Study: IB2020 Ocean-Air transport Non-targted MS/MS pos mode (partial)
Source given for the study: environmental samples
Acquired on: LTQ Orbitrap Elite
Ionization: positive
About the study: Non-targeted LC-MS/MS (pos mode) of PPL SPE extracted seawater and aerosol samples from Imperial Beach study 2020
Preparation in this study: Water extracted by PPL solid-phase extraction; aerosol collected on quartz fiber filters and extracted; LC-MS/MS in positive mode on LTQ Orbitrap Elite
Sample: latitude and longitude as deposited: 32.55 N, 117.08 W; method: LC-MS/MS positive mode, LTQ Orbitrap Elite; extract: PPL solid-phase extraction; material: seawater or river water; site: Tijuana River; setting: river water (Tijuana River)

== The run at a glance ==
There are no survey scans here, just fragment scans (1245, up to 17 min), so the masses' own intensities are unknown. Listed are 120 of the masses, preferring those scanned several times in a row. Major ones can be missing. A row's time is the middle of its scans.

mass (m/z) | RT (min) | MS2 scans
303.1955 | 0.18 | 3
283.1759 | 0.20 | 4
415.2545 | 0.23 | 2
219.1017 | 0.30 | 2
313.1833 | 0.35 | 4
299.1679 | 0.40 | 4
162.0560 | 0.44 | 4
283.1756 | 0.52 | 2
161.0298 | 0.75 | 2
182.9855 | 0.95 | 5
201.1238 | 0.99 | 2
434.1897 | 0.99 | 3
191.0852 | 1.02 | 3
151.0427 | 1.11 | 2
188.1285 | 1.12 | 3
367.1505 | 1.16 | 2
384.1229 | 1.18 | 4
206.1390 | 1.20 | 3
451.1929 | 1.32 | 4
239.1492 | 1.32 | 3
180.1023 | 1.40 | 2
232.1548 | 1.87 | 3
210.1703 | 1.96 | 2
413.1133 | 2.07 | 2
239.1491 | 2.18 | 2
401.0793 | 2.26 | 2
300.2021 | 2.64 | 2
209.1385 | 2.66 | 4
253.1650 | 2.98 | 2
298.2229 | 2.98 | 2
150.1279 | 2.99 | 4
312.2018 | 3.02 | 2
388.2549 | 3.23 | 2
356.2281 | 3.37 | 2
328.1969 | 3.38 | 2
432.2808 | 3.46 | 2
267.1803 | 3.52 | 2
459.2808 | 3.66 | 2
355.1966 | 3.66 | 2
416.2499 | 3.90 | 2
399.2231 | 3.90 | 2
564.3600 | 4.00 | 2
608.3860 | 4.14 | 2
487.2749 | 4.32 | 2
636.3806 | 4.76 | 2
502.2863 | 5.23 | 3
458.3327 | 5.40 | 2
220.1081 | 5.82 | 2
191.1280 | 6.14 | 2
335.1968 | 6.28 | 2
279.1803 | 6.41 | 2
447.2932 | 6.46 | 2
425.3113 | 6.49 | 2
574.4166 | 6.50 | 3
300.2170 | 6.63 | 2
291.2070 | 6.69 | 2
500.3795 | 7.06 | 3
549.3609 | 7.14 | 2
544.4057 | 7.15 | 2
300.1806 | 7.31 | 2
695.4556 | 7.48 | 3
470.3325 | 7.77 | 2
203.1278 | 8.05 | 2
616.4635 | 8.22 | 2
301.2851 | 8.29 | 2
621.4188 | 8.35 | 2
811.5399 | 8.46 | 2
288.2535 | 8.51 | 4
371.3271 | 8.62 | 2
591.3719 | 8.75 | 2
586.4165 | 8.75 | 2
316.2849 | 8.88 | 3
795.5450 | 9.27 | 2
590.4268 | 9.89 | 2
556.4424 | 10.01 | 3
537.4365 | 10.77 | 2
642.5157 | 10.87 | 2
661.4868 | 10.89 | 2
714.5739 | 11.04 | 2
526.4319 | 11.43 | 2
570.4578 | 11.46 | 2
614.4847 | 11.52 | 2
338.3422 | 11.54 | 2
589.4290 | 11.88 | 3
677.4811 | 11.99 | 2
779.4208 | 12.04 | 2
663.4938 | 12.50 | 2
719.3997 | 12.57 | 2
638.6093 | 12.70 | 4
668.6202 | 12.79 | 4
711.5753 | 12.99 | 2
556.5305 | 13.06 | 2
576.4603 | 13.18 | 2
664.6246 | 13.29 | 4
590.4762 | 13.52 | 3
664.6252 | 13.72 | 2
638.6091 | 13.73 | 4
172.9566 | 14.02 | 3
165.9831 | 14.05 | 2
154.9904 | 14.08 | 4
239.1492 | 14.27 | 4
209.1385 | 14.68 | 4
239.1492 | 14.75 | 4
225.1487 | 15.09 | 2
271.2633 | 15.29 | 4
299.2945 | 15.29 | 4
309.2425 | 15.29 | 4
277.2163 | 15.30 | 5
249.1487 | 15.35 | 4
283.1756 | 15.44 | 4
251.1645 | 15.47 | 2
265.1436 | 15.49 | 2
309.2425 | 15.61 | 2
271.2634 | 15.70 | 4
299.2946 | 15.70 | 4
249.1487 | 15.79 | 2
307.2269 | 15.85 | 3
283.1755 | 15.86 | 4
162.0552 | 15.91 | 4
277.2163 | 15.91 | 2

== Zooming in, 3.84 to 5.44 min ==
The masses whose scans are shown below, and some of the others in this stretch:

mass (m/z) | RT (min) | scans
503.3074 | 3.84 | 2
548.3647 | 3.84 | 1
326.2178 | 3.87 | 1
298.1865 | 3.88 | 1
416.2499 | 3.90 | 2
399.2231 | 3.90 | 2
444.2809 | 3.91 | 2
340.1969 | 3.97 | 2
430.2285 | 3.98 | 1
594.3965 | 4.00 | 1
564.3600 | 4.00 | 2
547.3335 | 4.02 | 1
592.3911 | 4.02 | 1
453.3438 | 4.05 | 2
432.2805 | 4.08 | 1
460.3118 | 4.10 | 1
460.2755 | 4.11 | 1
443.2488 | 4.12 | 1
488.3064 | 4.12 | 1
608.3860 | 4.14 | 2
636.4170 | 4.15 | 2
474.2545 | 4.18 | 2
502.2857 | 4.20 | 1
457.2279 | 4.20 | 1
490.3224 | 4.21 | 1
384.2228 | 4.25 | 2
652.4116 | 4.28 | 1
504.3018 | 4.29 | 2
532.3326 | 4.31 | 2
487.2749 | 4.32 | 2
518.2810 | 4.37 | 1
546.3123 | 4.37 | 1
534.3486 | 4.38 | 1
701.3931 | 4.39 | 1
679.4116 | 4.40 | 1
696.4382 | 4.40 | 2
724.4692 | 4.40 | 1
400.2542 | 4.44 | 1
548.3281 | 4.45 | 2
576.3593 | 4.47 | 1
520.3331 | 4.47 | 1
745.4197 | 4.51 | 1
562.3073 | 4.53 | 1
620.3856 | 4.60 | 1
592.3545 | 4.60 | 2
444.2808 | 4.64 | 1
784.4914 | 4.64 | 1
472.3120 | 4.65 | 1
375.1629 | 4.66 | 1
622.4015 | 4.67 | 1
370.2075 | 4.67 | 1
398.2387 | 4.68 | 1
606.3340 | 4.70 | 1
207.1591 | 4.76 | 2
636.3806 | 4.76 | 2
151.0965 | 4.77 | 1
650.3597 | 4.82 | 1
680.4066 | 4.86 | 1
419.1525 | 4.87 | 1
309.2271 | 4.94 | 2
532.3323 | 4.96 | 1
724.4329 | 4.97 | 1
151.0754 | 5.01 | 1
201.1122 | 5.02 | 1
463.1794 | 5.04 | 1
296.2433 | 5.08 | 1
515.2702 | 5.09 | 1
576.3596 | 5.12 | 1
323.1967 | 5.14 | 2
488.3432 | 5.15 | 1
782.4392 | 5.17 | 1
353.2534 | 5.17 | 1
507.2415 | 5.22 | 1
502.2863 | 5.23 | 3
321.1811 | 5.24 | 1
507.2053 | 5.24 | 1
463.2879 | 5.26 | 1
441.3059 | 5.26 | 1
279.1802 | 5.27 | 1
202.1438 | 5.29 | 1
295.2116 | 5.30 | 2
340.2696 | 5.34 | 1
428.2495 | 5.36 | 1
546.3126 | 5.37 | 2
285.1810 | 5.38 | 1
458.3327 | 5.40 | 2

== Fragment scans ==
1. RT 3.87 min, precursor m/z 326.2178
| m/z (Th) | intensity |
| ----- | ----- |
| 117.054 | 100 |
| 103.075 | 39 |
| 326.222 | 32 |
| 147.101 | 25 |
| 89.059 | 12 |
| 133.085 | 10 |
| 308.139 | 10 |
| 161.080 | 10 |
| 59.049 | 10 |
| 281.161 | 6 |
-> C14H32NO7+; most likely C14H28O7 as [M+NH4]+. No structure assigned. Estimated probability 0.94.
Peaks: m/z 161.080 C7H13O4+; m/z 147.101 C7H15O3+ (C7H17NO4 lost); m/z 133.085 C6H13O3+ (C8H19NO4 lost); m/z 117.054 C5H9O3+; m/z 103.075 C5H11O2+; m/z 89.059 C4H9O2+; m/z 59.049 C3H7O+
Structure candidates for C14H28O7 [M+NH4]+, most likely first: CCOC(=O)CCOCCOCCOCCOCCOC, p=0.32; not listed, p=0.68

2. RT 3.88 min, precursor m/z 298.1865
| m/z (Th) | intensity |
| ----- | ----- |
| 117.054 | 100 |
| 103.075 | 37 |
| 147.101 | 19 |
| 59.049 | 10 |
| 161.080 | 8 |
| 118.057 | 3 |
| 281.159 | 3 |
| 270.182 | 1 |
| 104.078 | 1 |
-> C12H28NO7+; most likely C12H24O7 as [M+NH4]+. No structure assigned. Estimated probability 1.00. Likely class: Carboxylic acids and derivatives.
Peaks: m/z 161.080 C7H13O4+; m/z 147.101 C7H15O3+ (C5H13NO4 lost); m/z 117.054 C5H9O3+; m/z 103.075 C5H11O2+ (C7H17NO5 lost); m/z 59.049 C3H7O+
Structure candidates for C12H24O7 [M+NH4]+, most likely first: COCCOCCOCCOCCOCC(=O)OC, p=0.43; COCCOCCOCCOCCOC(=O)COC, p=0.25; not listed, p=0.32

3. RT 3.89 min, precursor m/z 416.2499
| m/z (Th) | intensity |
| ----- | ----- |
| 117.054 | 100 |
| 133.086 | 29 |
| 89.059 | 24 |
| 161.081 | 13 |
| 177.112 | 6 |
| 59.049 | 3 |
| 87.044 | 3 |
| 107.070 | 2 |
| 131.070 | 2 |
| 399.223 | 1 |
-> [M+NH4]+ of C17H34O10, probably COC(=O)COCCOCCOCCOCCOCCOCCOCCO. Estimated probability 0.70. Likely class: Carboxylic acids and derivatives.
Peaks: m/z 177.112 C8H17O4+ from *CCOCCOCCOCCO; m/z 161.081 C7H13O4+; m/z 133.086 C6H13O3+ from *CCOCCOCCO; m/z 117.054 C5H9O3+; m/z 89.059 C4H9O2+ from *CCOCCO
Structure candidates for C17H34O10 [M+NH4]+, most likely first: COC(=O)COCCOCCOCCOCCOCCOCCOCCO, p=0.70; O=C(O)CCOCCOCCOCCOCCOCCOCCOCCO, p=0.04; not listed, p=0.26

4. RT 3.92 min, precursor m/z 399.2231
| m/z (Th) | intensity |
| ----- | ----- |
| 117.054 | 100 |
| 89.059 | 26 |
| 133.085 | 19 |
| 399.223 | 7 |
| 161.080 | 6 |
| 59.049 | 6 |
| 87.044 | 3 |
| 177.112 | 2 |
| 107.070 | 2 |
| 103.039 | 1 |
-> Elutes with scan 3, and the two masses fit one molecule, C17H34O10, as [M+NH4]+ there and [M+H]+ here. [M+H]+ of C17H34O10; best candidate, uncertain: COC(=O)COCCOCCOCCOCCOCCOCCOCCO. Estimated probability 0.60. Likely class: Carboxylic acids and derivatives.
Peaks: m/z 399.223 C17H35O10+ precursor; m/z 161.080 C7H13O4+; m/z 133.085 C6H13O3+; m/z 117.054 C5H9O3+; m/z 89.059 C4H9O2+; m/z 59.049 C3H7O+
Structure candidates for C17H34O10 [M+H]+, most likely first: COC(=O)COCCOCCOCCOCCOCCOCCOCCO, p=0.60; O=C(O)CCOCCOCCOCCOCCOCCOCCOCCO, p=0.05; not listed, p=0.35

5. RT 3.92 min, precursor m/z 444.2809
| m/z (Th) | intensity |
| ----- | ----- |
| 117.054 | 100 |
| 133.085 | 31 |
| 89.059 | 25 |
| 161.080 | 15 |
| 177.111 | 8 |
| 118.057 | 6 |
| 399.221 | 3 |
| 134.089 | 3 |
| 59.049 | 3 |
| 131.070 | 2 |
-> C19H42NO10+; most likely C19H38O10 as [M+NH4]+. No structure assigned. Estimated probability 0.95. Likely class: Carboxylic acids and derivatives.
Peaks: m/z 177.111 C8H17O4+; m/z 161.080 C7H13O4+; m/z 133.085 C6H13O3+; m/z 117.054 C5H9O3+; m/z 89.059 C4H9O2+

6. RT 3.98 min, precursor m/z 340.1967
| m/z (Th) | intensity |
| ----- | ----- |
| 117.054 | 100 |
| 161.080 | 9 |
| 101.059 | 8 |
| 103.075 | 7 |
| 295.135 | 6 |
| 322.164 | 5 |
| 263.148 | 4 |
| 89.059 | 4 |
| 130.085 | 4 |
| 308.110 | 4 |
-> C14H30NO8+; most likely C14H26O8 as [M+NH4]+. No structure assigned. Estimated probability 0.94.
Peaks: m/z 263.148 C12H23O6+ (C2H7NO2 lost); m/z 161.080 C7H13O4+ (C7H17NO4 lost); m/z 117.054 C5H9O3+; m/z 103.075 C5H11O2+; m/z 101.059 C5H9O2+; m/z 89.059 C4H9O2+
Structure candidates for C14H26O8 [M+NH4]+, most likely first: CCOC(=O)CCOCCOCCOCCOCCC(=O)O, p=0.20; CCOC(=O)CCOCCOCCOCCOCC(=O)OC, p=0.13; not listed, p=0.67

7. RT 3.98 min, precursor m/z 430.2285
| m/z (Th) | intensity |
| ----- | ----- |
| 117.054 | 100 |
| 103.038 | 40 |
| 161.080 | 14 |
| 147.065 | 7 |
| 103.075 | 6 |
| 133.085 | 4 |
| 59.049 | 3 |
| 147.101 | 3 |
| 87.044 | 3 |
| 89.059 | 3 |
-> [M+NH4]+ of C17H32O11, probably COC(=O)COCCOCCOCCOCCOCCOCCOCC(=O)O. Estimated probability 0.74. Likely class: Carboxylic acids and derivatives.
Peaks: m/z 161.080 C7H13O4+ from *CCOCCOCC(=O)OC; m/z 147.065 C6H11O4+; m/z 117.054 C5H9O3+ from *CCOCC(=O)OC; m/z 103.075 C5H11O2+; m/z 103.038 C4H7O3+
Structure candidates for C17H32O11 [M+NH4]+, most likely first: COC(=O)COCCOCCOCCOCCOCCOCCOCC(=O)O, p=0.74; not listed, p=0.26

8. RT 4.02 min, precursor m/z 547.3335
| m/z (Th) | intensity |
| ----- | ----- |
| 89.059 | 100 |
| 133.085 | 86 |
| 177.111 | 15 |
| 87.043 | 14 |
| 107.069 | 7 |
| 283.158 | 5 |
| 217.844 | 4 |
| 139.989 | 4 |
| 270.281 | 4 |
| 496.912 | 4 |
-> [M+H]+ of C24H50O13, probably dodecaethylene glycol, OCCOCCOCCOCCOCCOCCOCCOCCOCCOCCOCCOCCO. Estimated probability 0.81. Likely class: Organooxygen compounds.
Peaks: m/z 177.111 C8H17O4+ from *CCOCCOCCOCCO; m/z 133.085 C6H13O3+ from *CCOCCOCCO; m/z 107.069 C4H11O3+ from *OCCOCCO; m/z 89.059 C4H9O2+ from *CCOCCO; m/z 87.043 C4H7O2+
Structure candidates for C24H50O13 [M+H]+, most likely first: dodecaethylene glycol, OCCOCCOCCOCCOCCOCCOCCOCCOCCOCCOCCOCCO, p=0.81; not listed, p=0.19

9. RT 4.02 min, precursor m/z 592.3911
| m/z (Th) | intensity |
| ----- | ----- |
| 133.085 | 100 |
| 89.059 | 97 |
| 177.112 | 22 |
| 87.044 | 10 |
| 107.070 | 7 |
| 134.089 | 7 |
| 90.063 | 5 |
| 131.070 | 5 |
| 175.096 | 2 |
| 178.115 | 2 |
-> C26H58NO13+; most likely C26H54O13 as [M+NH4]+. No structure assigned. Estimated probability 0.77. Likely class: Organooxygen compounds.
Peaks: m/z 177.112 C8H17O4+; m/z 133.085 C6H13O3+; m/z 131.070 C6H11O3+; m/z 107.070 C4H11O3+; m/z 89.059 C4H9O2+; m/z 87.044 C4H7O2+
Structure candidates for C26H54O13 [M+NH4]+, most likely first: CCOCCOCCOCCOCCOCCOCCOCCOCCOCCOCCOCCOCCO, p=0.43; OCCOCCOCCOCCOCCOCCCCOCCOCCOCCOCCOCCOCCO, p=0.05; not listed, p=0.52

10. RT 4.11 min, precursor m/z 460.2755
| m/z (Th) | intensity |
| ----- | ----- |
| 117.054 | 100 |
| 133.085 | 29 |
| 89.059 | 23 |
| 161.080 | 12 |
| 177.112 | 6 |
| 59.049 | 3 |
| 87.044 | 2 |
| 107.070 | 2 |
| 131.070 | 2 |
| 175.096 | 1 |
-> [M+NH4]+ of C19H38O11, probably COC(=O)COCCOCCOCCOCCOCCOCCOCCOCCO. Estimated probability 0.74. Likely class: Carboxylic acids and derivatives.
Peaks: m/z 177.112 C8H17O4+ from *CCOCCOCCOCCO; m/z 161.080 C7H13O4+; m/z 133.085 C6H13O3+ from *CCOCCOCCO; m/z 117.054 C5H9O3+; m/z 89.059 C4H9O2+ from *CCOCCO
Structure candidates for C19H38O11 [M+NH4]+, most likely first: COC(=O)COCCOCCOCCOCCOCCOCCOCCOCCO, p=0.74; O=C(O)CCOCCOCCOCCOCCOCCOCCOCCOCCO, p=0.05; not listed, p=0.21

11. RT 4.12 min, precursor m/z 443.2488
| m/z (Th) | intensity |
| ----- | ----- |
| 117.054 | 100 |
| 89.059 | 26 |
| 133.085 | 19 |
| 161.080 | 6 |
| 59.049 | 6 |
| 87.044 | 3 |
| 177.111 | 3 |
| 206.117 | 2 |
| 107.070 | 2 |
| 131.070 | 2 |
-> Comes out with scan 10, and the two masses fit one molecule, C19H38O11, as [M+NH4]+ there and [M+H]+ here. That would make the ion C19H39O11+.
Peaks: m/z 161.080 C7H13O4+; m/z 133.085 C6H13O3+; m/z 117.054 C5H9O3+; m/z 89.059 C4H9O2+; m/z 59.049 C3H7O+
Structure candidates for C19H38O11 [M+H]+, most likely first: COC(=O)COCCOCCOCCOCCOCCOCCOCCOCCO, p=0.43; O=C(O)CCOCCOCCOCCOCCOCCOCCOCCOCCO, p=0.10; not listed, p=0.47

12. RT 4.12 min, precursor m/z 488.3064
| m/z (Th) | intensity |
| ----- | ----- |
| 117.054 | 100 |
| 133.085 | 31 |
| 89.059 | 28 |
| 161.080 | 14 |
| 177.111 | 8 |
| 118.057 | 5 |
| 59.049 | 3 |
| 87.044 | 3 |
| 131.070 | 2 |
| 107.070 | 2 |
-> C21H46NO11+; most likely C21H42O11 as [M+NH4]+. No structure assigned. Estimated probability 1.00. Likely class: Carboxylic acids and derivatives.
Peaks: m/z 177.111 C8H17O4+; m/z 161.080 C7H13O4+; m/z 133.085 C6H13O3+; m/z 117.054 C5H9O3+; m/z 89.059 C4H9O2+
Structure candidates for C21H42O11 [M+NH4]+, most likely first: CCOCCOCCOCCOCCOCCOCCOCCOCCOCC(=O)OC, p=0.40; CCOC(=O)CCOCCOCCOCCOCCOCCOCCOCCOCCO, p=0.25; not listed, p=0.35

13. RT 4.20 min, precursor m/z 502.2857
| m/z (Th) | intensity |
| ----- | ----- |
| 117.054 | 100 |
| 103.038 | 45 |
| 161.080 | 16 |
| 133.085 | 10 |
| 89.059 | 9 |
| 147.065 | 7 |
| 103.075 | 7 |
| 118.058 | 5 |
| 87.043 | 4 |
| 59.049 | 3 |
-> C21H44NO12+; most likely C21H40O12 as [M+NH4]+. No structure assigned. Estimated probability 0.98. Likely class: Carboxylic acids and derivatives.
Peaks: m/z 161.080 C7H13O4+; m/z 147.065 C6H11O4+; m/z 133.085 C6H13O3+; m/z 117.054 C5H9O3+; m/z 103.075 C5H11O2+; m/z 103.038 C4H7O3+; m/z 89.059 C4H9O2+; m/z 87.043 C4H7O2+
Structure candidates for C21H40O12 [M+NH4]+, most likely first: COC(=O)CCOCCOCCOCCOCCOCCOCCOCCOCC(=O)OC, p=0.12; CCOC(=O)COCCOCCOCCOCCOCCOCCOCCOCC(=O)OC (in silico), p=0.11; COC(=O)CCOCCOCCOCCOCCOCCOCCOCCOCCC(=O)O, p=0.06; CCOC(=O)CCOCCOCCOCCOCCOCCOCCOCCOCC(=O)O, p=0.04; not listed, p=0.67

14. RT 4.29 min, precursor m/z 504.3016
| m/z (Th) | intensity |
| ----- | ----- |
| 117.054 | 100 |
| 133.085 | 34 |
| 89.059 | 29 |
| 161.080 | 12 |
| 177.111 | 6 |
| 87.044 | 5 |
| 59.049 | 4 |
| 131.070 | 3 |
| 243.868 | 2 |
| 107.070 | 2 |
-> [M+NH4]+ of C21H42O12, probably COC(=O)COCCOCCOCCOCCOCCOCCOCCOCCOCCO. Estimated probability 0.79. Likely class: Carboxylic acids and derivatives.
Peaks: m/z 177.111 C8H17O4+ from *CCOCCOCCOCCO; m/z 161.080 C7H13O4+; m/z 133.085 C6H13O3+ from *CCOCCOCCO; m/z 117.054 C5H9O3+; m/z 89.059 C4H9O2+ from *CCOCCO; m/z 87.044 C4H7O2+
Structure candidates for C21H42O12 [M+NH4]+, most likely first: COC(=O)COCCOCCOCCOCCOCCOCCOCCOCCOCCO, p=0.79; not listed, p=0.21

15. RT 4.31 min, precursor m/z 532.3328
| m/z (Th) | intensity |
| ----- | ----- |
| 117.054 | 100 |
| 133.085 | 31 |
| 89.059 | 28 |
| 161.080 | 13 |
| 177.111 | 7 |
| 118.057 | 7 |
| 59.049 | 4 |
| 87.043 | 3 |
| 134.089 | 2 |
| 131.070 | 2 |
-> C23H50NO12+; most likely C23H46O12 as [M+NH4]+. No structure assigned. Estimated probability 0.99. Likely class: Carboxylic acids and derivatives.
Peaks: m/z 177.111 C8H17O4+; m/z 161.080 C7H13O4+; m/z 133.085 C6H13O3+; m/z 117.054 C5H9O3+; m/z 89.059 C4H9O2+

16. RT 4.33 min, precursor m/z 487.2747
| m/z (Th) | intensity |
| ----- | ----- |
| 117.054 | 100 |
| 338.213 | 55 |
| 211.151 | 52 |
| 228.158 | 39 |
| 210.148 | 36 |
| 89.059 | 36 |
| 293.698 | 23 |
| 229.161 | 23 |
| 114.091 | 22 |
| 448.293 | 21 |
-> Comes out with scan 14, and the two masses fit one molecule, C21H42O12, as [M+NH4]+ there and [M+H]+ here. That would make the ion C21H43O12+.

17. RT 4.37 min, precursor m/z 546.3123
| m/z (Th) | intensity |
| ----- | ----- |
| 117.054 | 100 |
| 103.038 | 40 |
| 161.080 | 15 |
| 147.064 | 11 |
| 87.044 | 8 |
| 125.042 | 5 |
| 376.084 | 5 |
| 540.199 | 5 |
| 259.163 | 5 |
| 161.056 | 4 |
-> C23H48NO13+; most likely C23H44O13 as [M+NH4]+. No structure assigned. Estimated probability 0.97.
Peaks: m/z 161.080 C7H13O4+; m/z 147.064 C6H11O4+; m/z 117.054 C5H9O3+; m/z 103.038 C4H7O3+; m/z 87.044 C4H7O2+
Structure candidates for C23H44O13 [M+NH4]+, most likely first: CCOC(=O)COCCOCCOCCOCCOCCOCCOCCOCCOCC(=O)OC (in silico), p=0.13; COC(=O)CCOCCOCCOCCOCCOCCOCCOCCOCCOCC(=O)OC, p=0.08; COC(=O)COCCOCCOCCOCCOCCOCCOCCOCCOCCOC(C)=O, p=0.06; CCOC(=O)CCOCCOCCOCCOCCOCCOCCOCCOCCOCC(=O)O, p=0.04; COC(=O)CCOCCOCCOCCOCCOCCOCCOCCOCCOCCC(=O)O, p=0.03; not listed, p=0.66

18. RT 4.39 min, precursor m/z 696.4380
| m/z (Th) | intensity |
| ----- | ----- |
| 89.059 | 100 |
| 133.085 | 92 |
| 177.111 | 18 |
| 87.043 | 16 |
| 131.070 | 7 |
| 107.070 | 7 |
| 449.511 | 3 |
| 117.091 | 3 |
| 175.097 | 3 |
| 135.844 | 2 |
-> [M+NH4]+ of C30H62O16, probably HO-PEG15-OH, OCCOCCOCCOCCOCCOCCOCCOCCOCCOCCOCCOCCOCCOCCOCCO. Estimated probability 0.88. Likely class: Organooxygen compounds.
Peaks: m/z 177.111 C8H17O4+ from *CCOCCOCCOCCO; m/z 133.085 C6H13O3+ from *CCOCCOCCO; m/z 131.070 C6H11O3+; m/z 107.070 C4H11O3+ from *OCCOCCO; m/z 89.059 C4H9O2+ from *CCOCCO; m/z 87.043 C4H7O2+
Structure candidates for C30H62O16 [M+NH4]+, most likely first: HO-PEG15-OH, OCCOCCOCCOCCOCCOCCOCCOCCOCCOCCOCCOCCOCCOCCOCCO, p=0.88; not listed, p=0.12

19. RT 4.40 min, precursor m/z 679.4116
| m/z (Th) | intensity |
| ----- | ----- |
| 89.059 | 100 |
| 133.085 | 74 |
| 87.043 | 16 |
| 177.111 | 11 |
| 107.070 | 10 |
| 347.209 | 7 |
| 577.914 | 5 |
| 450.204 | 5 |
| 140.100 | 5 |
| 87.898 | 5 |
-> Appears at about the same time as scan 18, and the two masses fit one molecule, C30H62O16, as [M+NH4]+ there and [M+H]+ here. [M+H]+ of C30H62O16, probably HO-PEG15-OH, OCCOCCOCCOCCOCCOCCOCCOCCOCCOCCOCCOCCOCCOCCOCCO. Estimated probability 0.84. Likely class: Organooxygen compounds.
Peaks: m/z 177.111 C8H17O4+ from *CCOCCOCCOCCO; m/z 133.085 C6H13O3+ from *CCOCCOCCO; m/z 107.070 C4H11O3+ from *OCCOCCO; m/z 89.059 C4H9O2+ from *CCOCCO; m/z 87.043 C4H7O2+
Structure candidates for C30H62O16 [M+H]+, most likely first: HO-PEG15-OH, OCCOCCOCCOCCOCCOCCOCCOCCOCCOCCOCCOCCOCCOCCOCCO, p=0.84; not listed, p=0.16

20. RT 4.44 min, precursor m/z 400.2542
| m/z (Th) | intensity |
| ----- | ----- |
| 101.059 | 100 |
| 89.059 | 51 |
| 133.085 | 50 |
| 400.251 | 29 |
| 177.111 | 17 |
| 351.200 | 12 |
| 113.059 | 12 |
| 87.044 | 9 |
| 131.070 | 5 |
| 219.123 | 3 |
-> C17H38NO9+; most likely C17H34O9 as [M+NH4]+. No structure assigned. Estimated probability 0.97.
Peaks: m/z 400.251 C17H38NO9+ precursor; m/z 351.200 C16H31O8+; m/z 177.111 C8H17O4+; m/z 133.085 C6H13O3+; m/z 131.070 C6H11O3+; m/z 113.059 C6H9O2+; m/z 101.059 C5H9O2+; m/z 89.059 C4H9O2+; m/z 87.044 C4H7O2+

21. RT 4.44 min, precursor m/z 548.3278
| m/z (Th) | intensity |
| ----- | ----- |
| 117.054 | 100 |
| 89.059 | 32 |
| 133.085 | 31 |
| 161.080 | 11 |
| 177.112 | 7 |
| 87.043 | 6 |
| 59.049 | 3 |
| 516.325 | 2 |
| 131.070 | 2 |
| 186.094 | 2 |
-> [M+NH4]+ of C23H46O13, probably COC(=O)COCCOCCOCCOCCOCCOCCOCCOCCOCCOCCO. Estimated probability 0.73. Likely class: Carboxylic acids and derivatives.
Peaks: m/z 177.112 C8H17O4+ from *CCOCCOCCOCCO; m/z 161.080 C7H13O4+; m/z 133.085 C6H13O3+ from *CCOCCOCCO; m/z 117.054 C5H9O3+; m/z 89.059 C4H9O2+ from *CCOCCO; m/z 87.043 C4H7O2+
Structure candidates for C23H46O13 [M+NH4]+, most likely first: COC(=O)COCCOCCOCCOCCOCCOCCOCCOCCOCCOCCO, p=0.73; O=C(O)CCOCCOCCOCCOCCOCCOCCOCCOCCOCCOCCO, p=0.04; not listed, p=0.23

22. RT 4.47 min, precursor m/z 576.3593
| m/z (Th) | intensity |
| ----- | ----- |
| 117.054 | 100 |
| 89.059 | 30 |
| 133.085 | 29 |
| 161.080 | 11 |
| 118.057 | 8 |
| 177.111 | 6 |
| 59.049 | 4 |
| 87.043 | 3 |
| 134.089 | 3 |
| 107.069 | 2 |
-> C25H54NO13+; most likely C25H50O13 as [M+NH4]+. No structure assigned. Estimated probability 0.99. Likely class: Carboxylic acids and derivatives.
Peaks: m/z 177.111 C8H17O4+; m/z 161.080 C7H13O4+; m/z 133.085 C6H13O3+; m/z 117.054 C5H9O3+; m/z 89.059 C4H9O2+; m/z 59.049 C3H7O+
Structure candidates for C25H50O13 [M+NH4]+, most likely first: CCOCCOCCOCCOCCOCCOCCOCCOCCOCCOCCOCC(=O)OC, p=0.29; CCOC(=O)CCOCCOCCOCCOCCOCCOCCOCCOCCOCCOCCO, p=0.06; not listed, p=0.65

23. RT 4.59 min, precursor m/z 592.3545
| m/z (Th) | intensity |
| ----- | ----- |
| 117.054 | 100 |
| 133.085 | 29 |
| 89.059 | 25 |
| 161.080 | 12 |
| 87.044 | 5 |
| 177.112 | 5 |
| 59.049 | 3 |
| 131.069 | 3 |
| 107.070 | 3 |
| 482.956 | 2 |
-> [M+NH4]+ of C25H50O14, probably COC(=O)COCCOCCOCCOCCOCCOCCOCCOCCOCCOCCOCCO. Estimated probability 0.73. Likely class: Carboxylic acids and derivatives.
Peaks: m/z 177.112 C8H17O4+ from *CCOCCOCCOCCO; m/z 161.080 C7H13O4+; m/z 133.085 C6H13O3+ from *CCOCCOCCO; m/z 117.054 C5H9O3+; m/z 89.059 C4H9O2+ from *CCOCCO; m/z 87.044 C4H7O2+
Structure candidates for C25H50O14 [M+NH4]+, most likely first: COC(=O)COCCOCCOCCOCCOCCOCCOCCOCCOCCOCCOCCO, p=0.73; not listed, p=0.27

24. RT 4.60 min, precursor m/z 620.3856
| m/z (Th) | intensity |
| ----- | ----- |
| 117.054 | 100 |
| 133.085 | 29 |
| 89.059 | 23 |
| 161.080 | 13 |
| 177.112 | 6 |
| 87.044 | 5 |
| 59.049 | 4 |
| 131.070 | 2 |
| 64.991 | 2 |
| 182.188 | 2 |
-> C27H58NO14+; most likely C27H54O14 as [M+NH4]+. No structure assigned. Estimated probability 0.98. Likely class: Carboxylic acids and derivatives.
Peaks: m/z 177.112 C8H17O4+; m/z 161.080 C7H13O4+; m/z 133.085 C6H13O3+; m/z 117.054 C5H9O3+; m/z 89.059 C4H9O2+; m/z 87.044 C4H7O2+
Structure candidates for C27H54O14 [M+NH4]+, most likely first: CCOCCOCCOCCOCCOCCOCCOCCOCCOCCOCCOCCOCC(=O)OC, p=0.42; not listed, p=0.58

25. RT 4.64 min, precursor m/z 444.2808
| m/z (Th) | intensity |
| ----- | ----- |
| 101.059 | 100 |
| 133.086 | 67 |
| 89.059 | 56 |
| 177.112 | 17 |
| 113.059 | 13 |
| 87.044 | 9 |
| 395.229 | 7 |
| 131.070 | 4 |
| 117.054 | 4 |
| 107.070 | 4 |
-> C19H42NO10+; most likely C19H38O10 as [M+NH4]+. No structure assigned. Estimated probability 0.99.
Peaks: m/z 177.112 C8H17O4+; m/z 133.086 C6H13O3+; m/z 131.070 C6H11O3+; m/z 113.059 C6H9O2+; m/z 101.059 C5H9O2+; m/z 89.059 C4H9O2+; m/z 87.044 C4H7O2+
Structure candidates for C19H38O10 [M+NH4]+, most likely first: COC(=O)CCCOCCOCCOCCOCCOCCOCCOCCO (in silico), p=0.07; CCOC(=O)CCOCCOCCOCCOCCOCCOCCOCCO, p=0.06; not listed, p=0.87

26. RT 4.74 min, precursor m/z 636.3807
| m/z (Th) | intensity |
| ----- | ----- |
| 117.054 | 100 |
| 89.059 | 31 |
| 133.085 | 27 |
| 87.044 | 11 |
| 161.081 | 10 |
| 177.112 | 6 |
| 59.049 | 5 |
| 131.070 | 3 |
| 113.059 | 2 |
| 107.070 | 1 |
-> [M+NH4]+ of C27H54O15, probably COC(=O)COCCOCCOCCOCCOCCOCCOCCOCCOCCOCCOCCOCCO. Estimated probability 0.74. Likely class: Carboxylic acids and derivatives.
Peaks: m/z 177.112 C8H17O4+ from *CCOCCOCCOCCO; m/z 161.081 C7H13O4+; m/z 133.085 C6H13O3+ from *CCOCCOCCO; m/z 117.054 C5H9O3+; m/z 89.059 C4H9O2+ from *CCOCCO; m/z 87.044 C4H7O2+; m/z 59.049 C3H7O+
Structure candidates for C27H54O15 [M+NH4]+, most likely first: COC(=O)COCCOCCOCCOCCOCCOCCOCCOCCOCCOCCOCCOCCO, p=0.74; O=C(O)CCOCCOCCOCCOCCOCCOCCOCCOCCOCCOCCOCCOCCO, p=0.06; not listed, p=0.20

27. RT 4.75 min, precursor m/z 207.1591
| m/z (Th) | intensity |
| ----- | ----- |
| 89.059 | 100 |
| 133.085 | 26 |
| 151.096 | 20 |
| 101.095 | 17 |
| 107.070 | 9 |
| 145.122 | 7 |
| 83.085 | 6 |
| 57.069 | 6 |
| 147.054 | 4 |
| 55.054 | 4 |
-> Best structure, with high confidence: Triethylene glycol monobutyl ether, CCCCOCCOCCOCCO (C10H22O4, [M+H]+). Estimated probability 0.96. Likely class: Organooxygen compounds.
Peaks: m/z 151.096 C6H15O4+ from *OCCOCCOCCO; m/z 145.122 C8H17O2+ from *CCOCCOCCCC; m/z 133.085 C6H13O3+ from *CCOCCOCCO; m/z 107.070 C4H11O3+ from *OCCOCCO; m/z 101.095 C6H13O+ from *CCOCCCC; m/z 89.059 C4H9O2+ from *CCOCCO; m/z 83.085 C6H11+; m/z 57.069 C4H9+ from *CCCC
Structure candidates for C10H22O4 [M+H]+, most likely first: Triethylene glycol monobutyl ether, CCCCOCCOCCOCCO, p=0.96; not listed, p=0.04

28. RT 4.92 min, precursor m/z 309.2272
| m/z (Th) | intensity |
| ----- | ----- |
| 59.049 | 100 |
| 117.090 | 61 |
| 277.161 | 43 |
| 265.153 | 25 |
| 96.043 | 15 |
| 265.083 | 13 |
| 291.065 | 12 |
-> [M+H]+ of C15H32O6, probably PPG (5), CC(O)COC(C)COC(C)COC(C)COC(C)CO. Estimated probability 0.76. Likely class: Organooxygen compounds.
Peaks: m/z 117.090 C6H13O2+ (C9H20O4 lost); m/z 59.049 C3H7O+
Structure candidates for C15H32O6 [M+H]+, most likely first: PPG (5), CC(O)COC(C)COC(C)COC(C)COC(C)CO, p=0.76; not listed, p=0.24

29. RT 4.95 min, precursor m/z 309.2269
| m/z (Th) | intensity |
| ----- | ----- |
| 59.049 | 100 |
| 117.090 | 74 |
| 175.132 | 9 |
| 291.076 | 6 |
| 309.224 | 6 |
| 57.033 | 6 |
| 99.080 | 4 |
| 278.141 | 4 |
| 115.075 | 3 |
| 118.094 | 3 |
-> C15H33O6+; most likely C15H32O6 as [M+H]+. No structure assigned. Estimated probability 0.98. Likely class: Organooxygen compounds.
Peaks: m/z 309.224 C15H33O6+ precursor; m/z 175.132 C9H19O3+ (C6H14O3 lost); m/z 117.090 C6H13O2+ (C9H20O4 lost); m/z 99.080 C6H11O+; m/z 59.049 C3H7O+; m/z 57.033 C3H5O+

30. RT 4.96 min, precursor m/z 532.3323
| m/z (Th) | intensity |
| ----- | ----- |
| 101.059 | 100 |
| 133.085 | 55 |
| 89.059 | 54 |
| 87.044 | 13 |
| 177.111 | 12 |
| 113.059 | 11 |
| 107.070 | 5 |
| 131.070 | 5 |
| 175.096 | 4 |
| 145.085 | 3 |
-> C23H50NO12+; most likely C23H46O12 as [M+NH4]+. No structure assigned. Estimated probability 0.95.
Peaks: m/z 177.111 C8H17O4+; m/z 175.096 C8H15O4+; m/z 133.085 C6H13O3+; m/z 131.070 C6H11O3+; m/z 113.059 C6H9O2+; m/z 107.070 C4H11O3+; m/z 101.059 C5H9O2+; m/z 89.059 C4H9O2+; m/z 87.044 C4H7O2+
Structure candidates for C23H46O12 [M+NH4]+, most likely first: COC(=O)CCCOCCOCCOCCOCCOCCOCCOCCOCCOCCO (in silico), p=0.04; CCOC(=O)CCOCCOCCOCCOCCOCCOCCOCCOCCOCCO, p=0.04; OCCOCCOCCOCCOCCOCCOCCOCCOCCOCCOCC1CO1, p=0.03; not listed, p=0.89

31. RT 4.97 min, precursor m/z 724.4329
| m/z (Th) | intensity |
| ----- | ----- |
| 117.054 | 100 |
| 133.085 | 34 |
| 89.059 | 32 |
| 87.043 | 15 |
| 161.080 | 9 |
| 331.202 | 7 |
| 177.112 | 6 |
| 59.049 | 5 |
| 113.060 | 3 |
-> C31H66NO17+; most likely C31H62O17 as [M+NH4]+. No structure assigned. Estimated probability 0.96. Likely class: Carboxylic acids and derivatives.
Peaks: m/z 177.112 C8H17O4+; m/z 161.080 C7H13O4+; m/z 133.085 C6H13O3+; m/z 117.054 C5H9O3+; m/z 89.059 C4H9O2+; m/z 87.043 C4H7O2+; m/z 59.049 C3H7O+
Structure candidates for C31H62O17 [M+NH4]+, most likely first: COC(=O)COCCOCCOCCOCCOCCOCCOCCOCCOCCOCCOCCOCCOCCOCCO, p=0.44; O=C(O)CCOCCOCCOCCOCCOCCOCCOCCOCCOCCOCCOCCOCCOCCOCCO, p=0.09; not listed, p=0.47

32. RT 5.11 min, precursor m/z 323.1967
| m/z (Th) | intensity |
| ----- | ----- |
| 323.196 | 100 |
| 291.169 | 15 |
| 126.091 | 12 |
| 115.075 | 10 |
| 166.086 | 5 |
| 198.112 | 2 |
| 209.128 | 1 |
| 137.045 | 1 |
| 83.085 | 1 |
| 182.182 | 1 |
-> The ion is C17H27N2O4+. Estimated probability 0.96.
Peaks: m/z 323.196 C17H27N2O4+ precursor; m/z 291.169 C16H23N2O3+ (CH4O lost); m/z 209.128 C11H17N2O2+ (C6H10O2 lost); m/z 198.112 C10H16NO3+ (C7H11NO lost); m/z 166.086 C9H12NO2+ (C8H15NO2 lost); m/z 126.091 C7H12NO+ (C10H15NO3 lost); m/z 115.075 C6H11O2+; m/z 83.085 C6H11+

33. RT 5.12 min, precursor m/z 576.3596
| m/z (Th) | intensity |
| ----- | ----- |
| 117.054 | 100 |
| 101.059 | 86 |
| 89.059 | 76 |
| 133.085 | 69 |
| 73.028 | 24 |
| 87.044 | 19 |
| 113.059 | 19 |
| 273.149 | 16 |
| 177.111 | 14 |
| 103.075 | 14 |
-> C25H54NO13+; most likely C25H50O13 as [M+NH4]+. No structure assigned. Estimated probability 0.94.
Peaks: m/z 177.111 C8H17O4+; m/z 133.085 C6H13O3+; m/z 117.054 C5H9O3+; m/z 113.059 C6H9O2+; m/z 103.075 C5H11O2+; m/z 101.059 C5H9O2+; m/z 89.059 C4H9O2+; m/z 87.044 C4H7O2+; m/z 73.028 C3H5O2+
Structure candidates for C25H50O13 [M+NH4]+, most likely first: CCOC(=O)CCOCCOCCOCCOCCOCCOCCOCCOCCOCCOCCO, p=0.46; CCOCCOCCOCCOCCOCCOCCOCCOCCOCCOCCOCC(=O)OC, p=0.11; not listed, p=0.43

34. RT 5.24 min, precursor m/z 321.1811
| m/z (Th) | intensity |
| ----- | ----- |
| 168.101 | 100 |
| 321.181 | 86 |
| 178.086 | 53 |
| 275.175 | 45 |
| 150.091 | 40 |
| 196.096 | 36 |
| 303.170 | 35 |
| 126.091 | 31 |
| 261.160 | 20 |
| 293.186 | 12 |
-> The ion is C17H25N2O4+. Estimated probability 1.00.
Peaks: m/z 321.181 C17H25N2O4+ precursor; m/z 303.170 C17H23N2O3+ (H2O lost); m/z 293.186 C16H25N2O3+ (CO lost); m/z 275.175 C16H23N2O2+ (CH2O2 lost); m/z 196.096 C10H14NO3+ (C7H11NO lost); m/z 178.086 C10H12NO2+ (C7H13NO2 lost); m/z 168.101 C9H14NO2+ (C8H11NO2 lost); m/z 150.091 C9H12NO+ (C8H13NO3 lost); m/z 126.091 C7H12NO+ (C10H13NO3 lost)

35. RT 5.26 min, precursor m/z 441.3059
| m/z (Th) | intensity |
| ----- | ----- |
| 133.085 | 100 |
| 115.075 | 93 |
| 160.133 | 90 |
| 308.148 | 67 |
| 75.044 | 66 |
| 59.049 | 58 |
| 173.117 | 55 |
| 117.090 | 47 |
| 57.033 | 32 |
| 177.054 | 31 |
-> C21H45O9+; most likely C21H44O9 as [M+H]+. No structure assigned. Estimated probability 0.94.
Peaks: m/z 177.054 C10H9O3+; m/z 173.117 C9H17O3+; m/z 133.085 C6H13O3+; m/z 117.090 C6H13O2+; m/z 115.075 C6H11O2+; m/z 75.044 C3H7O2+; m/z 59.049 C3H7O+; m/z 57.033 C3H5O+

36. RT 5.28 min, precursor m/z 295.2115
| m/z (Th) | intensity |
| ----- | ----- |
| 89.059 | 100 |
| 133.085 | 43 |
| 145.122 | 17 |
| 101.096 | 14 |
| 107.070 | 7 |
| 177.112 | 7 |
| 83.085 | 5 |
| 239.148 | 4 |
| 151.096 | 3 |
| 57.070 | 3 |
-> [M+H]+ of C14H30O6, probably 2-[2-[2-[2-(2-butoxyethoxy)ethoxy]ethoxy]ethoxy]ethanol, CCCCOCCOCCOCCOCCOCCO. Estimated probability 0.70. Likely class: Organooxygen compounds.
Peaks: m/z 177.112 C8H17O4+ from *CCOCCOCCOCCO; m/z 145.122 C8H17O2+ from *CCOCCOCCCC; m/z 133.085 C6H13O3+ from *CCOCCOCCO; m/z 107.070 C4H11O3+ from *OCCOCCO; m/z 101.096 C6H13O+ from *CCOCCCC; m/z 89.059 C4H9O2+ from *CCOCCO; m/z 83.085 C6H11+
Structure candidates for C14H30O6 [M+H]+, most likely first: 2-[2-[2-[2-(2-butoxyethoxy)ethoxy]ethoxy]ethoxy]ethanol, CCCCOCCOCCOCCOCCOCCO, p=0.70; not listed, p=0.30

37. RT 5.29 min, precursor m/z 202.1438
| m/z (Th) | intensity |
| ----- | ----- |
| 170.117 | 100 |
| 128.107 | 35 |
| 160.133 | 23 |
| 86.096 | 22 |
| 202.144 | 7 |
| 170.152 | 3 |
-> C10H20NO3+; most likely C10H19NO3 as [M+H]+. No structure assigned. Estimated probability 0.99. Likely class: Carboxylic acids and derivatives.
Peaks: m/z 202.144 C10H20NO3+ precursor; m/z 170.117 C9H16NO2+ (CH4O lost); m/z 160.133 C8H18NO2+ (C2H2O lost); m/z 128.107 C7H14NO+ (C3H6O2 lost); m/z 86.096 C5H12N+ (C5H8O3 lost)

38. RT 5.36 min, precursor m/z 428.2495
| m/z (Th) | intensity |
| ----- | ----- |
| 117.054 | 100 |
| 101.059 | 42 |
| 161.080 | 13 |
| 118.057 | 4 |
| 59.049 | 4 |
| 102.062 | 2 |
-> C18H38NO10+; most likely C18H34O10 as [M+NH4]+. No structure assigned. Estimated probability 0.94.
Peaks: m/z 161.080 C7H13O4+; m/z 117.054 C5H9O3+; m/z 101.059 C5H9O2+
Structure candidates for C18H34O10 [M+NH4]+, most likely first: COC(=O)COCCOCCOCCOCCOCCOCCOCC(C)=O (in silico), p=0.07; CCOC(=O)CCOCCOCCOCCOCCOCCOCC(=O)OC, p=0.06; not listed, p=0.87

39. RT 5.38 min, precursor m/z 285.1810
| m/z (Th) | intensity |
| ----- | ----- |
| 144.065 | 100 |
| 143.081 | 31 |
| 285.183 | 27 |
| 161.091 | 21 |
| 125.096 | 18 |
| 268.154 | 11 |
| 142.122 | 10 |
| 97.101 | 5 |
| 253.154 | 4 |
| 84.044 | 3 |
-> C14H25N2O4+; most likely C14H24N2O4 as [M+H]+. No structure assigned. Estimated probability 0.82. Likely class: Carboxylic acids and derivatives.
Peaks: m/z 268.154 C14H22NO4+ (NH3 lost); m/z 161.091 C6H13N2O3+ (C8H12O lost); m/z 144.065 C6H10NO3+ (C8H15NO lost); m/z 143.081 C6H11N2O2+ (C8H14O2 lost); m/z 142.122 C8H16NO+ (C6H9NO3 lost); m/z 125.096 C8H13O+ (C6H12N2O3 lost); m/z 97.101 C7H13+ (C7H12N2O4 lost)
Structure candidates, most likely first: CCCCCC=CC(=O)NC(CCC(N)=O)C(=O)OC as [M+H]+ (in silico), p=0.15; CCCCCC(O)CC(=O)NC(CCC(N)=O)C(=O)OC as [M+H-H2O]+ (in silico), p=0.05; not listed, p=0.80

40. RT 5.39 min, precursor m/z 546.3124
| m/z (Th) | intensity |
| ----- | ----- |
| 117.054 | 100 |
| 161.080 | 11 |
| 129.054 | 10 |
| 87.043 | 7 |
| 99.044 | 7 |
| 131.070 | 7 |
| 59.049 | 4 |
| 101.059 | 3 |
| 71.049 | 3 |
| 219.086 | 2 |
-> C23H48NO13+; most likely C23H44O13 as [M+NH4]+. No structure assigned. Estimated probability 0.96. Likely class: Carboxylic acids and derivatives.
Peaks: m/z 161.080 C7H13O4+; m/z 131.070 C6H11O3+; m/z 129.054 C6H9O3+; m/z 117.054 C5H9O3+; m/z 99.044 C5H7O2+; m/z 87.043 C4H7O2+; m/z 59.049 C3H7O+
Structure candidates for C23H44O13 [M+NH4]+, most likely first: COC(=O)CCOCCOCCOCCOCCOCCOCCOCCOCCOCCC(=O)O, p=0.18; COC(=O)CCOCCOCCOCCOCCOCCOCCOCCOCCOCC(=O)OC, p=0.06; not listed, p=0.76

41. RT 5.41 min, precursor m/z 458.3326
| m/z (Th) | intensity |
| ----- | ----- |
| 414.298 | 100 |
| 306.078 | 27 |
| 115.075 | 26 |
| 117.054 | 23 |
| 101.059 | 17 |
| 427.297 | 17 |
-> Tentative composition C21H48NO9+. A better scan would help confirm this.

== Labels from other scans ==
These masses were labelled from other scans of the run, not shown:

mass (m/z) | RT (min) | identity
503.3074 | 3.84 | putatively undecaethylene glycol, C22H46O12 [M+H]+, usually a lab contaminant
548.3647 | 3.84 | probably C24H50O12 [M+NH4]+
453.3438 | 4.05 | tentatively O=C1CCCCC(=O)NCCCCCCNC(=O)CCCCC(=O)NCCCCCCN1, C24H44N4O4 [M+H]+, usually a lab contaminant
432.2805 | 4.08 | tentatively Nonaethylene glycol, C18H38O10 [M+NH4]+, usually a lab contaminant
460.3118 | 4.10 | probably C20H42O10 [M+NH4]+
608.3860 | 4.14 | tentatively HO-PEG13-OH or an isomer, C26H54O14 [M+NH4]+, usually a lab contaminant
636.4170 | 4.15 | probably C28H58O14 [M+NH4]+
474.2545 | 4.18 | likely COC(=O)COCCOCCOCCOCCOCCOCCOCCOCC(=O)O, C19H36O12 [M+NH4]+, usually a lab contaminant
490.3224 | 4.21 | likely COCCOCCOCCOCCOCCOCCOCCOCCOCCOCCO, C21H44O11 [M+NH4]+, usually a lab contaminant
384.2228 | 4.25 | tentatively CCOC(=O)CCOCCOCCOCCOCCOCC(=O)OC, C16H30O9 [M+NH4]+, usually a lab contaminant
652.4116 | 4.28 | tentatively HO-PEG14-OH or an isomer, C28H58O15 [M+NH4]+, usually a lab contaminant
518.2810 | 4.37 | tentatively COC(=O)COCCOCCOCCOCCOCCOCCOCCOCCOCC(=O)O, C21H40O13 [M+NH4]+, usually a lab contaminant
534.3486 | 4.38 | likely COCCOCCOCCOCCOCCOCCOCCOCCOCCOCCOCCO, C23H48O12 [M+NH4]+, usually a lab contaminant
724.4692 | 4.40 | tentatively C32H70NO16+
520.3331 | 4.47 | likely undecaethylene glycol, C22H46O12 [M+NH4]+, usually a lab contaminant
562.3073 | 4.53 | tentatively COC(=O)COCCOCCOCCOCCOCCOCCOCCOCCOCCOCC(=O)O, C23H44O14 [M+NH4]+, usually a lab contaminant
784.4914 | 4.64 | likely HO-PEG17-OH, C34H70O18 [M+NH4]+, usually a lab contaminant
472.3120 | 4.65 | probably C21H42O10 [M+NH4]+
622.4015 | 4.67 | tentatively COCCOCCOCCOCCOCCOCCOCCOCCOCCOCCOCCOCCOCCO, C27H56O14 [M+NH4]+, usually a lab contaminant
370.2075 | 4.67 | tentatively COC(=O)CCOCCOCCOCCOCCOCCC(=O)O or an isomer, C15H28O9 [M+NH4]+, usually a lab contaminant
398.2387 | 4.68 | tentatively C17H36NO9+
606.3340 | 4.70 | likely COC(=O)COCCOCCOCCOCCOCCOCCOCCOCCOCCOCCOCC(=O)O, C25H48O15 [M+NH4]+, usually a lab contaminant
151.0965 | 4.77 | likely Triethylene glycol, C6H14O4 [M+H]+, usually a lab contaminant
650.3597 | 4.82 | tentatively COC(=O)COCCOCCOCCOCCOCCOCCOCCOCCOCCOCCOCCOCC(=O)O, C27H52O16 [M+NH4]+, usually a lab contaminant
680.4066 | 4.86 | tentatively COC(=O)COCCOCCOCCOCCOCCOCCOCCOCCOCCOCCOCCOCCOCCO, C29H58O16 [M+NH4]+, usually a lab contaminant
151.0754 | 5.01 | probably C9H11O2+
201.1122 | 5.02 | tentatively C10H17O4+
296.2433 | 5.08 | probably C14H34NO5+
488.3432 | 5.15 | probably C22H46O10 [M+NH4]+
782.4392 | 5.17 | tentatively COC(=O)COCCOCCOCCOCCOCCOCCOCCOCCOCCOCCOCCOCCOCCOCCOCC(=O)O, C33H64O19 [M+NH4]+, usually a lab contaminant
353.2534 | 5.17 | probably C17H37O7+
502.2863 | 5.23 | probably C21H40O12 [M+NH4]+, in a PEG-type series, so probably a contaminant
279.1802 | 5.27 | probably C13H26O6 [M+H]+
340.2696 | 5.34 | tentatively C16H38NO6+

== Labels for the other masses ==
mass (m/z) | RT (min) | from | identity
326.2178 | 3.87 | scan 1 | probably C14H28O7 [M+NH4]+
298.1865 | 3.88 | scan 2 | probably C12H24O7 [M+NH4]+
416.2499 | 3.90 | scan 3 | likely COC(=O)COCCOCCOCCOCCOCCOCCOCCO, C17H34O10 [M+NH4]+, usually a lab contaminant
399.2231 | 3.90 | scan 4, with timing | probably [M+H]+ of the molecule that gives 416.2499 (likely COC(=O)COCCOCCOCCOCCOCCOCCOCCO), usually a lab contaminant
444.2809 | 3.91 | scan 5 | probably C19H38O10 [M+NH4]+, in a PEG-type series, so probably a contaminant
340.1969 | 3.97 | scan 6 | probably C14H26O8 [M+NH4]+
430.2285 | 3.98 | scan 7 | likely COC(=O)COCCOCCOCCOCCOCCOCCOCC(=O)O, C17H32O11 [M+NH4]+, usually a lab contaminant
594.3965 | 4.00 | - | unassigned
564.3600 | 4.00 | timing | probably [M+NH4]+ of the molecule that gives 547.3335 (likely dodecaethylene glycol), usually a lab contaminant
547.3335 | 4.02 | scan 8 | likely dodecaethylene glycol, C24H50O13 [M+H]+, usually a lab contaminant
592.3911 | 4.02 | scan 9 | probably C26H54O13 [M+NH4]+
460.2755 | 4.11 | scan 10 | likely COC(=O)COCCOCCOCCOCCOCCOCCOCCOCCO, C19H38O11 [M+NH4]+, usually a lab contaminant
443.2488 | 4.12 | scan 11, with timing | probably [M+H]+ of the molecule that gives 460.2755 (likely COC(=O)COCCOCCOCCOCCOCCOCCOCCOCCO), usually a lab contaminant
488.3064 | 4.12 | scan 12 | probably C21H42O11 [M+NH4]+, in a PEG-type series, so probably a contaminant
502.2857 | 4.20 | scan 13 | probably C21H40O12 [M+NH4]+
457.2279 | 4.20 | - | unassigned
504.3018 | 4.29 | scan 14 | likely COC(=O)COCCOCCOCCOCCOCCOCCOCCOCCOCCO, C21H42O12 [M+NH4]+, usually a lab contaminant
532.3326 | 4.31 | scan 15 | probably C23H46O12 [M+NH4]+, in a PEG-type series, so probably a contaminant
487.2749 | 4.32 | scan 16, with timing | probably [M+H]+ of the molecule that gives 504.3018 (likely COC(=O)COCCOCCOCCOCCOCCOCCOCCOCCOCCO), usually a lab contaminant
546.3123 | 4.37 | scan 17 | probably C23H44O13 [M+NH4]+
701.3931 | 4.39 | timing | probably [M+Na]+ of the molecule that gives 679.4116 (likely HO-PEG15-OH), usually a lab contaminant
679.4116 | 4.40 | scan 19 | likely HO-PEG15-OH, C30H62O16 [M+H]+, usually a lab contaminant
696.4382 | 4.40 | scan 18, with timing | probably [M+NH4]+ of the molecule that gives 679.4116 (likely HO-PEG15-OH), usually a lab contaminant
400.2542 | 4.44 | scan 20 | probably C17H34O9 [M+NH4]+, in a PEG-type series, so probably a contaminant
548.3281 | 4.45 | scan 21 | likely COC(=O)COCCOCCOCCOCCOCCOCCOCCOCCOCCOCCO, C23H46O13 [M+NH4]+, usually a lab contaminant
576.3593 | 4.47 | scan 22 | probably C25H50O13 [M+NH4]+, in a PEG-type series, so probably a contaminant
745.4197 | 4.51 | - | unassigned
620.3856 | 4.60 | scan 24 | probably C27H54O14 [M+NH4]+, in a PEG-type series, so probably a contaminant
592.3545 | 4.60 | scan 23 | likely COC(=O)COCCOCCOCCOCCOCCOCCOCCOCCOCCOCCOCCO, C25H50O14 [M+NH4]+, usually a lab contaminant
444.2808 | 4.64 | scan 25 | probably C19H38O10 [M+NH4]+, in a PEG-type series, so probably a contaminant
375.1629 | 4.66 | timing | probably [M+Na]+ of the molecule that gives 370.2075 (tentatively COC(=O)CCOCCOCCOCCOCCOCCC(=O)O or an isomer), usually a lab contaminant
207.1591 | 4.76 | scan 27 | Triethylene glycol monobutyl ether, C10H22O4 [M+H]+, usually a lab contaminant
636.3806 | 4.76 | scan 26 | likely COC(=O)COCCOCCOCCOCCOCCOCCOCCOCCOCCOCCOCCOCCO, C27H54O15 [M+NH4]+, usually a lab contaminant
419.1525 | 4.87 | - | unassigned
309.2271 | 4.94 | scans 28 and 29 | likely PPG (5), C15H32O6 [M+H]+, usually a lab contaminant
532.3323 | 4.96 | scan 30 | probably C23H46O12 [M+NH4]+, in a PEG-type series, so probably a contaminant
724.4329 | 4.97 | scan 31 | probably C31H62O17 [M+NH4]+, in a PEG-type series, so probably a contaminant
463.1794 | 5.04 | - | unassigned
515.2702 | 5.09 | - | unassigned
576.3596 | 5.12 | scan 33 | probably C25H50O13 [M+NH4]+, in a PEG-type series, so probably a contaminant
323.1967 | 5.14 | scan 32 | C17H27N2O4+
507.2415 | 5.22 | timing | probably [M+Na]+ of the molecule that gives 502.2863 (C21H40O12), in a PEG-type series, so probably a contaminant
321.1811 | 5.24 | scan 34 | C17H25N2O4+
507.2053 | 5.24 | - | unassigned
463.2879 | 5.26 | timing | probably [M+Na]+ of the molecule that gives 441.3059 (C21H44O9)
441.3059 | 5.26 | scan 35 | probably C21H44O9 [M+H]+
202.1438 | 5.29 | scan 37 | probably C10H19NO3 [M+H]+
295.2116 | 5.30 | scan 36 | likely 2-[2-[2-[2-(2-butoxyethoxy)ethoxy]ethoxy]ethoxy]ethanol, C14H30O6 [M+H]+, usually a lab contaminant
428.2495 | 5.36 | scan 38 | probably C18H34O10 [M+NH4]+
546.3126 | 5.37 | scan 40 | probably C23H44O13 [M+NH4]+, in a PEG-type series, so probably a contaminant
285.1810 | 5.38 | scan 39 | probably C14H24N2O4 [M+H]+
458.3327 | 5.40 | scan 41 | tentatively C21H48NO9+

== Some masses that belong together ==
- At 3.90 min, 2 masses probably come from one molecule, likely COC(=O)COCCOCCOCCOCCOCCOCCOCCO (C17H34O10), usually a lab contaminant: 416.2499 [M+NH4]+ and 399.2231 [M+H]+.
- At 4.02 min, 2 masses probably come from one molecule, likely dodecaethylene glycol (C24H50O13), usually a lab contaminant: 547.3335 [M+H]+ and 564.3600 [M+NH4]+.
- At 4.11 min, 2 masses probably come from one molecule, likely COC(=O)COCCOCCOCCOCCOCCOCCOCCOCCO (C19H38O11), usually a lab contaminant: 460.2755 [M+NH4]+ and 443.2488 [M+H]+.
- At 4.29 min, 2 masses probably come from one molecule, likely COC(=O)COCCOCCOCCOCCOCCOCCOCCOCCOCCO (C21H42O12), usually a lab contaminant: 504.3018 [M+NH4]+ and 487.2749 [M+H]+.
- At 4.40 min, 3 masses probably come from one molecule, likely HO-PEG15-OH (C30H62O16), usually a lab contaminant: 679.4116 [M+H]+, 701.3931 [M+Na]+ and 696.4382 [M+NH4]+.
- At 4.67 min, 2 masses probably come from one molecule, tentatively COC(=O)CCOCCOCCOCCOCCOCCC(=O)O or an isomer (C15H28O9), usually a lab contaminant: 370.2075 [M+NH4]+ and 375.1629 [M+Na]+.
- At 5.23 min, 2 masses probably come from one molecule, C21H40O12, in a PEG-type series, so probably a contaminant: 502.2863 [M+NH4]+ and 507.2415 [M+Na]+.
- At 5.26 min, 2 masses probably come from one molecule, C21H44O9: 441.3059 [M+H]+ and 463.2879 [M+Na]+.